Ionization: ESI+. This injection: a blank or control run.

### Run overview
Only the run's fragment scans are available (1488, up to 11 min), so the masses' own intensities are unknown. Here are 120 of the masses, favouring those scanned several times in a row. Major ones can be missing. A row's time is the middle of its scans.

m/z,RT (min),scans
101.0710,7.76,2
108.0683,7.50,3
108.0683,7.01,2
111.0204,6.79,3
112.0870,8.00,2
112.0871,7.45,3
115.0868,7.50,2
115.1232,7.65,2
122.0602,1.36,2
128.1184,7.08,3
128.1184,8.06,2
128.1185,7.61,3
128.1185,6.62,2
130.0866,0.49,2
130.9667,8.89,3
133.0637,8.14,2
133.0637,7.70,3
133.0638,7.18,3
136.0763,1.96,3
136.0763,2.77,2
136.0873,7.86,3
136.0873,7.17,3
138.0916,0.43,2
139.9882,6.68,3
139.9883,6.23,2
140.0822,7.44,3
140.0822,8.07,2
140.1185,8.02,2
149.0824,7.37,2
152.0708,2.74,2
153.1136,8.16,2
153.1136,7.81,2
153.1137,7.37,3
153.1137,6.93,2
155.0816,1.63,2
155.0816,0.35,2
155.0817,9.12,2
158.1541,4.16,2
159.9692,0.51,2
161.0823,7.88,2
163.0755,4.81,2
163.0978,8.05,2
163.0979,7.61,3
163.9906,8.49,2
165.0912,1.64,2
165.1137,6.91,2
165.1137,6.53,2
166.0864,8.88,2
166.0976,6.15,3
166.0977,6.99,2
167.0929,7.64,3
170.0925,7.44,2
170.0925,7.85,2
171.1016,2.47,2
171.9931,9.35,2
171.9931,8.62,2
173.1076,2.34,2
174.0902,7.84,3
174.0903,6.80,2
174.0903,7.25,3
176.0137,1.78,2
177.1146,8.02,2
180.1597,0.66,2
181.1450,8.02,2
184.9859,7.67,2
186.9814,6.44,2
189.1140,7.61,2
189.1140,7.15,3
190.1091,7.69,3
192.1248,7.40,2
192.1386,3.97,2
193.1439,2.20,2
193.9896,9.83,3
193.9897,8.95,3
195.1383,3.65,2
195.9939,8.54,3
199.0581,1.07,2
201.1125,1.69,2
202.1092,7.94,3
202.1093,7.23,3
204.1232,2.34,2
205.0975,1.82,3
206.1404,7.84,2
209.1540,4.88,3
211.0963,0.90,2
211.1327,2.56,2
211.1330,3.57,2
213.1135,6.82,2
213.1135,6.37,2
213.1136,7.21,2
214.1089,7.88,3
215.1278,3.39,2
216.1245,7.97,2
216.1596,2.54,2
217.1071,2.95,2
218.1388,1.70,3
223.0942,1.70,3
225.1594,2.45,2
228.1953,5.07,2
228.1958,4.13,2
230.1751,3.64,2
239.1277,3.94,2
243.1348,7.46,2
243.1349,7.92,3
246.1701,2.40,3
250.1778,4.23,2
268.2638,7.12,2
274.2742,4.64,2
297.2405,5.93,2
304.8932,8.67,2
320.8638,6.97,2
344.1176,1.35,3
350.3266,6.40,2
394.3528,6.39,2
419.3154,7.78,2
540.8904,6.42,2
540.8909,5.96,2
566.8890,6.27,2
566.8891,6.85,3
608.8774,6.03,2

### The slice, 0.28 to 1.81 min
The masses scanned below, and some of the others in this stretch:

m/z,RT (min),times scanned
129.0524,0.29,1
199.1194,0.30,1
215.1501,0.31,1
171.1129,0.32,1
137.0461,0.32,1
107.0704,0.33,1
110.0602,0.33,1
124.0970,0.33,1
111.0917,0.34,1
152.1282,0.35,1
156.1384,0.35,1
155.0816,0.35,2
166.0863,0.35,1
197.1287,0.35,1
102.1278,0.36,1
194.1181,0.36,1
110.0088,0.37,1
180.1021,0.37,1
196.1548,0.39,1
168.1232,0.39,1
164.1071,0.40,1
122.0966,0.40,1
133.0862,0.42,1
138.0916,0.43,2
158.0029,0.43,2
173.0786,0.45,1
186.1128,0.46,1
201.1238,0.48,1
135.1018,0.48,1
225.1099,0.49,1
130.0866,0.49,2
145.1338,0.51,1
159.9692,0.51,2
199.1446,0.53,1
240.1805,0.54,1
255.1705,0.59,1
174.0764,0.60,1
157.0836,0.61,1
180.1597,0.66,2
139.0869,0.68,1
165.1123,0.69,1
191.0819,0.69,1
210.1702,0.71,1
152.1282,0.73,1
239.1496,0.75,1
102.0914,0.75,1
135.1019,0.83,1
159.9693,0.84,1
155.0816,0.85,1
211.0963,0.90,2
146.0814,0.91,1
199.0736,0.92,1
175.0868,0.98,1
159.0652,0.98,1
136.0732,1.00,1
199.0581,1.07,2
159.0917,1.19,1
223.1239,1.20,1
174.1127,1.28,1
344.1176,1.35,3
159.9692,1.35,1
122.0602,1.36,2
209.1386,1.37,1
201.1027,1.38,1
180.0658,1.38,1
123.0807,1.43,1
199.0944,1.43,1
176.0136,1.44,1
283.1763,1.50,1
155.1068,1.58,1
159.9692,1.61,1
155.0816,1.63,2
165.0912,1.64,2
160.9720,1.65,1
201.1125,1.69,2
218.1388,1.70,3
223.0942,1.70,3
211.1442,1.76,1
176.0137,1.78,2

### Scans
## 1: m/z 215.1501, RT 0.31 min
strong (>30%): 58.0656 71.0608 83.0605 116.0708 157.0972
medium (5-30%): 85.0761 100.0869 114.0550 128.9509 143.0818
Tentative composition C9H19N4O2+. Estimated probability 0.63.
Candidates for C9H18N4O2 [M+H]+, with the chance of each: C=CCN=C(N)NCCCC(N)C(=O)O, p=0.14 | something else, p=0.86
Assigned peaks: 58.0656 C3H8N+ (loss of C6H11N3O2) | 71.0608 C3H7N2+ (loss of C6H12N2O2) | 83.0605 C4H7N2+ (loss of C5H12N2O2) | 85.0761 C4H9N2+ (loss of C5H10N2O2) | 100.0869 C4H10N3+ (loss of C5H9NO2) | 114.0550 C5H8NO2+ (loss of C4H11N3) | 116.0708 C5H10NO2+ (loss of C4H9N3) | 143.0818 C6H11N2O2+ (loss of C3H8N2) | 157.0972 C7H13N2O2+ (loss of C2H6N2)

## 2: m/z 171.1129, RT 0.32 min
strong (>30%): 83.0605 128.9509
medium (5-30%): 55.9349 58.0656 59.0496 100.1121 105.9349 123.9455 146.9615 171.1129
Ion C8H15N2O2+, likely [M+H]+ of C8H14N2O2; structure open. Estimated probability 0.88.
Assigned peaks: 58.0656 C3H8N+ (loss of C5H7NO2) | 59.0496 C3H7O+ (loss of C5H8N2O) | 83.0605 C4H7N2+ (loss of C4H8O2) | 100.1121 C6H14N+ (loss of C2HNO2) | 171.1129 precursor

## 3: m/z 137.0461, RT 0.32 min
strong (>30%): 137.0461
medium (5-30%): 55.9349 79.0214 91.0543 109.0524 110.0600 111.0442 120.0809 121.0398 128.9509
The ion is C5H5N4O+. A better scan would help confirm this.

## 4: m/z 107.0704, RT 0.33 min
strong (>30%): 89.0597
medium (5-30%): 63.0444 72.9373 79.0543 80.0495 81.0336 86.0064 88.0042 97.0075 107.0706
Ion C4H11O3+, likely [M+H]+ of C4H10O3; structure open. Estimated probability 0.99.
Candidates for C4H10O3 [M+H]+, with the chance of each: Diethylene glycol, OCCOCCO, p=0.30 | something else, p=0.70
Assigned peaks: 63.0444 C2H7O2+ (loss of C2H4O) | 89.0597 C4H9O2+ (loss of H2O) | 107.0706 precursor

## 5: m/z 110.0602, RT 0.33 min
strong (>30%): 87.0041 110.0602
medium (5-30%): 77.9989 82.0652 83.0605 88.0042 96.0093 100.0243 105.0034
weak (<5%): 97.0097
Tentative composition C6H8NO+. A better scan would help confirm this. Some main peaks are unassigned, so the spectrum may be mixed.

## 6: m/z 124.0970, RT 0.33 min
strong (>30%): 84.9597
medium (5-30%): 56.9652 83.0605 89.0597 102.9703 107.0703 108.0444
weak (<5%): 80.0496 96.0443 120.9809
Elutes with scan 4, and together they fit one molecule, C4H10O3, as [M+H]+ there and [M+NH4]+ here. The ion is then C4H14NO3+.

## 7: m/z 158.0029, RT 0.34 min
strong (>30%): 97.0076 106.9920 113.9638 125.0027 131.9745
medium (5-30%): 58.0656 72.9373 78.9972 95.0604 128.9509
Reads as inorganic or metal-containing ion. A better scan would help confirm this. Estimated probability 0.78.

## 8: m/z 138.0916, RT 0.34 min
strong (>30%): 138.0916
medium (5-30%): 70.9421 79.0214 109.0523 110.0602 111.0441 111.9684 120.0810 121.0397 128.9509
Ion C8H12NO+, likely [M+H]+ of C8H11NO; structure open.

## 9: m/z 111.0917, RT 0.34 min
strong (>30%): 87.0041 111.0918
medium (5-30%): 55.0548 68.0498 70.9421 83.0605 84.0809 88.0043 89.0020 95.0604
Tentative composition C6H11N2+.

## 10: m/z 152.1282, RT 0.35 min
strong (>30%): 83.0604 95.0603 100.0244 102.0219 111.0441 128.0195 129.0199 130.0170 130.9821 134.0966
Tentative composition C6H18NO3+. This spectrum alone may not be enough to confirm it. Some main peaks are unassigned, so the spectrum may be mixed.

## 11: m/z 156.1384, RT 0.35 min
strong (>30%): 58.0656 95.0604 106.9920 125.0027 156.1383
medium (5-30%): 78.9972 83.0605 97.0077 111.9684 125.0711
Ion C9H18NO+, likely [M+H]+ of C9H17NO; structure open. Some main peaks are unassigned, so the spectrum may be mixed.

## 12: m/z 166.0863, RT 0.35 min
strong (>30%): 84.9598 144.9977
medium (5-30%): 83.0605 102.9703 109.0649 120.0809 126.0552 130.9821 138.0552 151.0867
The ion is C9H12NO2+. A better scan would help confirm this. Some main peaks are unassigned, so the spectrum may be mixed.

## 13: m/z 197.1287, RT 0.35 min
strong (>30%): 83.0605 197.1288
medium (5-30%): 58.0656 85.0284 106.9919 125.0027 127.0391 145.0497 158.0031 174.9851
Candidate ion formulas, none certain: C10H17N2O2+ 0.78. Assuming C10H17N2O2+: assigned product ions: 85.0284 C4H5O2+, 83.0605 C4H7N2+, 58.0656 C3H8N+. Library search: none.

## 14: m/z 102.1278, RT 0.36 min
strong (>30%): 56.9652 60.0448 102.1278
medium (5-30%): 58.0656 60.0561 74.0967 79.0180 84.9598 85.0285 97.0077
Ion C6H16N+, likely [M+H]+ of C6H15N; structure open.

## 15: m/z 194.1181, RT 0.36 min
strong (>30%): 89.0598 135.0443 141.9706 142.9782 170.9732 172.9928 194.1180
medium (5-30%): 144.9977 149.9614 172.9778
Tentative composition C11H16NO2+. A better scan would help confirm this. Some main peaks are unassigned, so the spectrum may be mixed.

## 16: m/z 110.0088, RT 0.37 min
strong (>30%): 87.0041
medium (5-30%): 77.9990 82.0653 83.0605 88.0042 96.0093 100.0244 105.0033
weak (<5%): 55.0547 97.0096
Likely magnesium adduct ion: MgC3H4NO2+. Estimated probability 0.94.

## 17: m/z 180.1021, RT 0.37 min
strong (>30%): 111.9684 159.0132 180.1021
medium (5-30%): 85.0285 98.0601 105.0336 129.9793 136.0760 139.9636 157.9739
Ion C10H14NO2+, likely [M+H]+ of C10H13NO2; structure open. Some main peaks are unassigned, so the spectrum may be mixed.

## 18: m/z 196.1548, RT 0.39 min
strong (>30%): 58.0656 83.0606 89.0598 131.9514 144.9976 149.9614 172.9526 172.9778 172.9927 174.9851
Small ions: 83.0606 C4H7N2+. No formula scored well. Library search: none.

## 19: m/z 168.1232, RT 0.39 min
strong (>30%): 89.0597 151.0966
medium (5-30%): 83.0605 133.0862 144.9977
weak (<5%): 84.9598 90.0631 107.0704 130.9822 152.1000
Tentatively Triethylene glycol, OCCOCCOCCO (C6H14O4, [M+NH4]+). Estimated probability 0.69. Likely class: Organooxygen compounds.
Candidates for C6H14O4 [M+NH4]+, with the chance of each: Triethylene glycol, OCCOCCOCCO, p=0.69 | something else, p=0.31
Assigned peaks: 89.0597 C4H9O2+ | 107.0704 C4H11O3+ (loss of C2H7NO) | 133.0862 C6H13O3+ (loss of H2O + NH3) | 151.0966 C6H15O4+ (loss of NH3)

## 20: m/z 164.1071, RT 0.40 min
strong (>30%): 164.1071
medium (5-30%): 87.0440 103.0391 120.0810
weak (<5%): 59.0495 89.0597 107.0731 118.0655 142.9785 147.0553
Ion C10H14NO+, likely [M+H]+ of C10H13NO; structure open.

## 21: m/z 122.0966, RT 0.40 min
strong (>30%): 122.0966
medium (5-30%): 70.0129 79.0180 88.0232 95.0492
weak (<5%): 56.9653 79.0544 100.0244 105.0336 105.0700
The ion is C8H12N+. A better scan would help confirm this.

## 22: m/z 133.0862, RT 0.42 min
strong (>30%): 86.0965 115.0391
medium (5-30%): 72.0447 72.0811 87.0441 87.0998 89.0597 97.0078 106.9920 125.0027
Small ions: 89.0597 C4H9O2+, 87.0441 C4H7O2+, 72.0811 C4H10N+, 72.0447 C3H6NO+. No formula scored well. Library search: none.

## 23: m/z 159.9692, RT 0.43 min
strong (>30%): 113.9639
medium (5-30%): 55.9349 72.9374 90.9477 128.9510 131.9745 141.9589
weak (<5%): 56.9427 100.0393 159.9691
Reads as inorganic or metal-containing ion. Estimated probability 0.80.

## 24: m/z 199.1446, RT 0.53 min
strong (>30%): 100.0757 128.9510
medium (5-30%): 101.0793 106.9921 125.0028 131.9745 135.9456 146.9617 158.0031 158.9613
The ion is C10H19N2O2+. Estimated probability 0.98.
Assigned peaks: 100.0757 C5H10NO+ (loss of C5H9NO)

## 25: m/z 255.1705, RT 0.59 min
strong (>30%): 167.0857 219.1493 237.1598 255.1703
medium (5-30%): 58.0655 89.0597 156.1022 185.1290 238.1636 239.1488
Ion C13H23N2O3+, likely [M+H]+ of C13H22N2O3; structure open. Estimated probability 0.87.
Assigned peaks: 58.0655 C3H8N+ (loss of C10H15NO3) | 156.1022 C8H14NO2+ (loss of C5H9NO) | 185.1290 C9H17N2O2+ (loss of C4H6O) | 219.1493 C13H19N2O+ (loss of 2 H2O) | 237.1598 C13H21N2O2+ (loss of H2O) | 255.1703 precursor

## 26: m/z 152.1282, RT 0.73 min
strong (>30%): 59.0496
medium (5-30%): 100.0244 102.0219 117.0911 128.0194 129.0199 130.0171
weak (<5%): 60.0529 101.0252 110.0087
Ion C6H18NO3+, likely [M+NH4]+ of C6H14O3; structure open. Estimated probability 0.94. Likely class: Organooxygen compounds.
Candidates for C6H14O3 [M+NH4]+, with the chance of each: poly(propylene glycol) macromolecule, CC(O)COC(C)CO, p=0.11 | 1,1'-oxydi-2-propanol, CC(O)COCC(C)O, p=0.07 | something else, p=0.82
Assigned peaks: 59.0496 C3H7O+ | 117.0911 C6H13O2+ (loss of H2O + NH3)

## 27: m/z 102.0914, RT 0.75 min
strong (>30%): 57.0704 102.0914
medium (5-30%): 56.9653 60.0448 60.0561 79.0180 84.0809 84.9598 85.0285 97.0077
The ion is C5H12NO+. Estimated probability 1.00.
Assigned peaks: 57.0704 C4H9+ (loss of CH3NO) | 60.0448 C2H6NO+ (loss of C3H6) | 84.0809 C5H10N+ (loss of H2O) | 102.0914 precursor

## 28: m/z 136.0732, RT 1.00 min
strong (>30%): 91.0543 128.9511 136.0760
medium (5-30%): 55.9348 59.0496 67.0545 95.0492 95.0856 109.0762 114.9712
The ion is C8H10NO+. Estimated probability 0.92.
Assigned peaks: 59.0496 C3H7O+ (loss of C5H3N) | 67.0545 C5H7+ (loss of C3H3NO) | 91.0543 C7H7+ (loss of CH3NO) | 95.0492 C6H7O+ (loss of C2H3N) | 136.0760 precursor

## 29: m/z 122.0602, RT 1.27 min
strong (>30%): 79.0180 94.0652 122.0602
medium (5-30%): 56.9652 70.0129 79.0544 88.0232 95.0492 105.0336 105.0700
The ion is C7H8NO+. Estimated probability 1.00.
Candidates, with the chance of each: Benzamide, NC(=O)c1ccccc1 as [M+H]+, p=0.15 | Gabaculine, NC1C=CC=C(C(=O)O)C1 as [M+H-H2O]+, p=0.07 | NC=C1C=CC=CC1=O as [M+H]+, p=0.03 | 6-aminocyclohexa-1,3-diene-1-carboxylic acid, NC1CC=CC=C1C(=O)O as [M+H-H2O]+, p=0.03 | something else, p=0.72
Assigned peaks: 79.0180 C5H3O+ (loss of C2H5N) | 79.0544 C6H7+ (loss of HNCO) | 94.0652 C6H8N+ (loss of CO) | 95.0492 C6H7O+ (loss of HCN) | 105.0336 C7H5O+ (loss of NH3) | 122.0602 precursor

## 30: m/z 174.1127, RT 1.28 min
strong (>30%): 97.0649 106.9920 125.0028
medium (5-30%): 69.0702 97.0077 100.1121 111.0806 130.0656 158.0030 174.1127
The ion is C8H16NO3+. Estimated probability 0.99.
Assigned peaks: 69.0702 C5H9+ (loss of C3H7NO3) | 97.0649 C6H9O+ (loss of C2H7NO2) | 100.1121 C6H14N+ (loss of C2H2O3) | 111.0806 C7H11O+ (loss of CH5NO2) | 174.1127 precursor

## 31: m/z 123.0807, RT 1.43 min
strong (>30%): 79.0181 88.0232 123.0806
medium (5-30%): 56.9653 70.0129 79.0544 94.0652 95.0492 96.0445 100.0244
Ion C8H11O+, likely [M+H]+ of C8H10O; structure open. Estimated probability 0.96.
Assigned peaks: 79.0181 C5H3O+ (loss of C3H8) | 79.0544 C6H7+ (loss of C2H4O) | 95.0492 C6H7O+ (loss of C2H4) | 123.0806 precursor

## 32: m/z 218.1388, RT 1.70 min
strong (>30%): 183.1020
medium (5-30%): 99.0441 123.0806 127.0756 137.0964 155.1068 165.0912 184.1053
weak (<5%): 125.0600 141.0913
The ion is C10H20NO4+. Estimated probability 1.00.
Assigned peaks: 99.0441 C5H7O2+ (loss of C5H13NO2) | 123.0806 C8H11O+ | 127.0756 C7H11O2+ (loss of C3H9NO2) | 137.0964 C9H13O+ | 141.0913 C8H13O2+ (loss of C2H7NO2) | 155.1068 C9H15O2+ (loss of CH5NO2) | 165.0912 C10H13O2+ (loss of 2 H2O + NH3) | 183.1020 C10H15O3+ (loss of H2O + NH3)

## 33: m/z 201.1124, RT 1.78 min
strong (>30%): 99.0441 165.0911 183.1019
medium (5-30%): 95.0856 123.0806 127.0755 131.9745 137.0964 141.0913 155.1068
The ion is C10H17O4+. Estimated probability 1.00.
Assigned peaks: 95.0856 C7H11+ (loss of C3H6O4) | 99.0441 C5H7O2+ (loss of C5H10O2) | 123.0806 C8H11O+ (loss of C2H6O3) | 127.0755 C7H11O2+ (loss of C3H6O2) | 137.0964 C9H13O+ (loss of CH2O2 + H2O) | 141.0913 C8H13O2+ (loss of C2H4O2) | 155.1068 C9H15O2+ (loss of CH2O2) | 165.0911 C10H13O2+ (loss of 2 H2O) | 183.1019 C10H15O3+ (loss of H2O)

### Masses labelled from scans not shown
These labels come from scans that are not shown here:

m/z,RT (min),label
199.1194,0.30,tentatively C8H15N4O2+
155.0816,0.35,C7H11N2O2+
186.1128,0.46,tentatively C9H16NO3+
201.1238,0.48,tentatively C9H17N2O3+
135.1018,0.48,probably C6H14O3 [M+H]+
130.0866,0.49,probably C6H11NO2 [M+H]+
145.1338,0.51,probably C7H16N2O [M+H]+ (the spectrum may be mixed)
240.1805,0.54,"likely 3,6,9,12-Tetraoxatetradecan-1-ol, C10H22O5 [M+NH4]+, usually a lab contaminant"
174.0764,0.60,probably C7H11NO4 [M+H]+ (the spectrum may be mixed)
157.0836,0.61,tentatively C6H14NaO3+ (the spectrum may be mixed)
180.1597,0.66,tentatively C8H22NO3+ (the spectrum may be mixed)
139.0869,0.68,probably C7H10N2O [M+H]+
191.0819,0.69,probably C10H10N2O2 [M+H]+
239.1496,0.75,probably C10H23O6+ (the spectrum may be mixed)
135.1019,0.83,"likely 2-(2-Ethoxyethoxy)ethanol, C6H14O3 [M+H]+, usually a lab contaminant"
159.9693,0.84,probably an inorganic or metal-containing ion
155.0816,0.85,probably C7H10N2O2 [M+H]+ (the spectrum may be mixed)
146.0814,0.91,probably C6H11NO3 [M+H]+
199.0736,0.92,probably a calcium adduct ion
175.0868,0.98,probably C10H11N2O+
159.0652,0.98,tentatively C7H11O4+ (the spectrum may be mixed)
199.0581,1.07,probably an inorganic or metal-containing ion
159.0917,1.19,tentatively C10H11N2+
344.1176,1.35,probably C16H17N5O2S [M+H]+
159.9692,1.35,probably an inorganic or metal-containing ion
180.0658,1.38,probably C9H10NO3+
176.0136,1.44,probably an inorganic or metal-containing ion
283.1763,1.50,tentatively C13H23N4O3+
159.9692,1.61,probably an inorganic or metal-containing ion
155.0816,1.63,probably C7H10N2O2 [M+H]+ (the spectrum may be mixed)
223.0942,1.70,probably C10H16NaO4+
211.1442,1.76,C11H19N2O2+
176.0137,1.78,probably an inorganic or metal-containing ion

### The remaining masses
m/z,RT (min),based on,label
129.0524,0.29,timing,probably [M+Na]+ of the molecule that gives 107.0704 (C4H10O3)
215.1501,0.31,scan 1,tentatively C9H19N4O2+
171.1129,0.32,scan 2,probably C8H14N2O2 [M+H]+
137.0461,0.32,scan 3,probably C5H5N4O+
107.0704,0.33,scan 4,probably C4H10O3 [M+H]+
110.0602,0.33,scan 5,tentatively C6H8NO+ (the spectrum may be mixed)
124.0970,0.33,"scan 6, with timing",probably [M+NH4]+ of the molecule that gives 107.0704 (C4H10O3)
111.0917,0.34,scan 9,tentatively C6H11N2+
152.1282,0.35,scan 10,tentatively C6H18NO3+ (the spectrum may be mixed)
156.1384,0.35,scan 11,probably C9H17NO [M+H]+ (the spectrum may be mixed)
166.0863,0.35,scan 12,probably C9H12NO2+ (the spectrum may be mixed)
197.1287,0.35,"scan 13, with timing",probably [M+NH4]+ of the molecule that gives 180.1021 (C10H13NO2)
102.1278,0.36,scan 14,probably C6H15N [M+H]+
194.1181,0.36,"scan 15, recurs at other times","tentatively C11H16NO2+ (the spectrum may be mixed) (perhaps background, or a peak's tail)"
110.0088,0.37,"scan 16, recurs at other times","probably a magnesium adduct ion (perhaps background, or a peak's tail)"
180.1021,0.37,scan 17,probably C10H13NO2 [M+H]+ (the spectrum may be mixed)
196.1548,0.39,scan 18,unknown
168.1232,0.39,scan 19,"tentatively Triethylene glycol, C6H14O4 [M+NH4]+, usually a lab contaminant"
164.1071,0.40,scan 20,probably C10H13NO [M+H]+
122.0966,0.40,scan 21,probably C8H12N+
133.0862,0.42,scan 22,unknown
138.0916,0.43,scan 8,probably C8H11NO [M+H]+
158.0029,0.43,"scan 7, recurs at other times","probably an inorganic or metal-containing ion (perhaps background, or a peak's tail)"
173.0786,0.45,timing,"probably [M+Na]+ of the molecule that gives 168.1232 (tentatively Triethylene glycol), usually a lab contaminant"
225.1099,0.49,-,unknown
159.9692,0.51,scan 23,probably an inorganic or metal-containing ion
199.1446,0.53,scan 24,C10H19N2O2+
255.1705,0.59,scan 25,probably C13H22N2O3 [M+H]+
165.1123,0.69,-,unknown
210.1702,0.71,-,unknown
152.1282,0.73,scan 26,probably C6H14O3 [M+NH4]+
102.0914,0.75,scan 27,C5H12NO+
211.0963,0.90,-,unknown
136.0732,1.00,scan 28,C8H10NO+
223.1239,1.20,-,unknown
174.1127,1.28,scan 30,C8H16NO3+
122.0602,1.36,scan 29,C7H8NO+
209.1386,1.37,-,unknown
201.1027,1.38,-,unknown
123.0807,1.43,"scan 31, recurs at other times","probably C8H10O [M+H]+ (perhaps background, or a peak's tail)"
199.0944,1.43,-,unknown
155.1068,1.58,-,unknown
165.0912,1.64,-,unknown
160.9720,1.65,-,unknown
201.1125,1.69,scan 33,C10H17O4+
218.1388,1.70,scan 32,C10H20NO4+

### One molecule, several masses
- At 0.33 min, 3 masses probably come from one molecule, C4H10O3: 107.0704 [M+H]+, 129.0524 [M+Na]+ and 124.0970 [M+NH4]+.
- At 0.37 min, 2 masses probably come from one molecule, C10H13NO2: 180.1021 [M+H]+ and 197.1287 [M+NH4]+.
- At 0.39 min, 2 masses probably come from one molecule, tentatively Triethylene glycol (C6H14O4), usually a lab contaminant: 168.1232 [M+NH4]+ and 173.0786 [M+Na]+.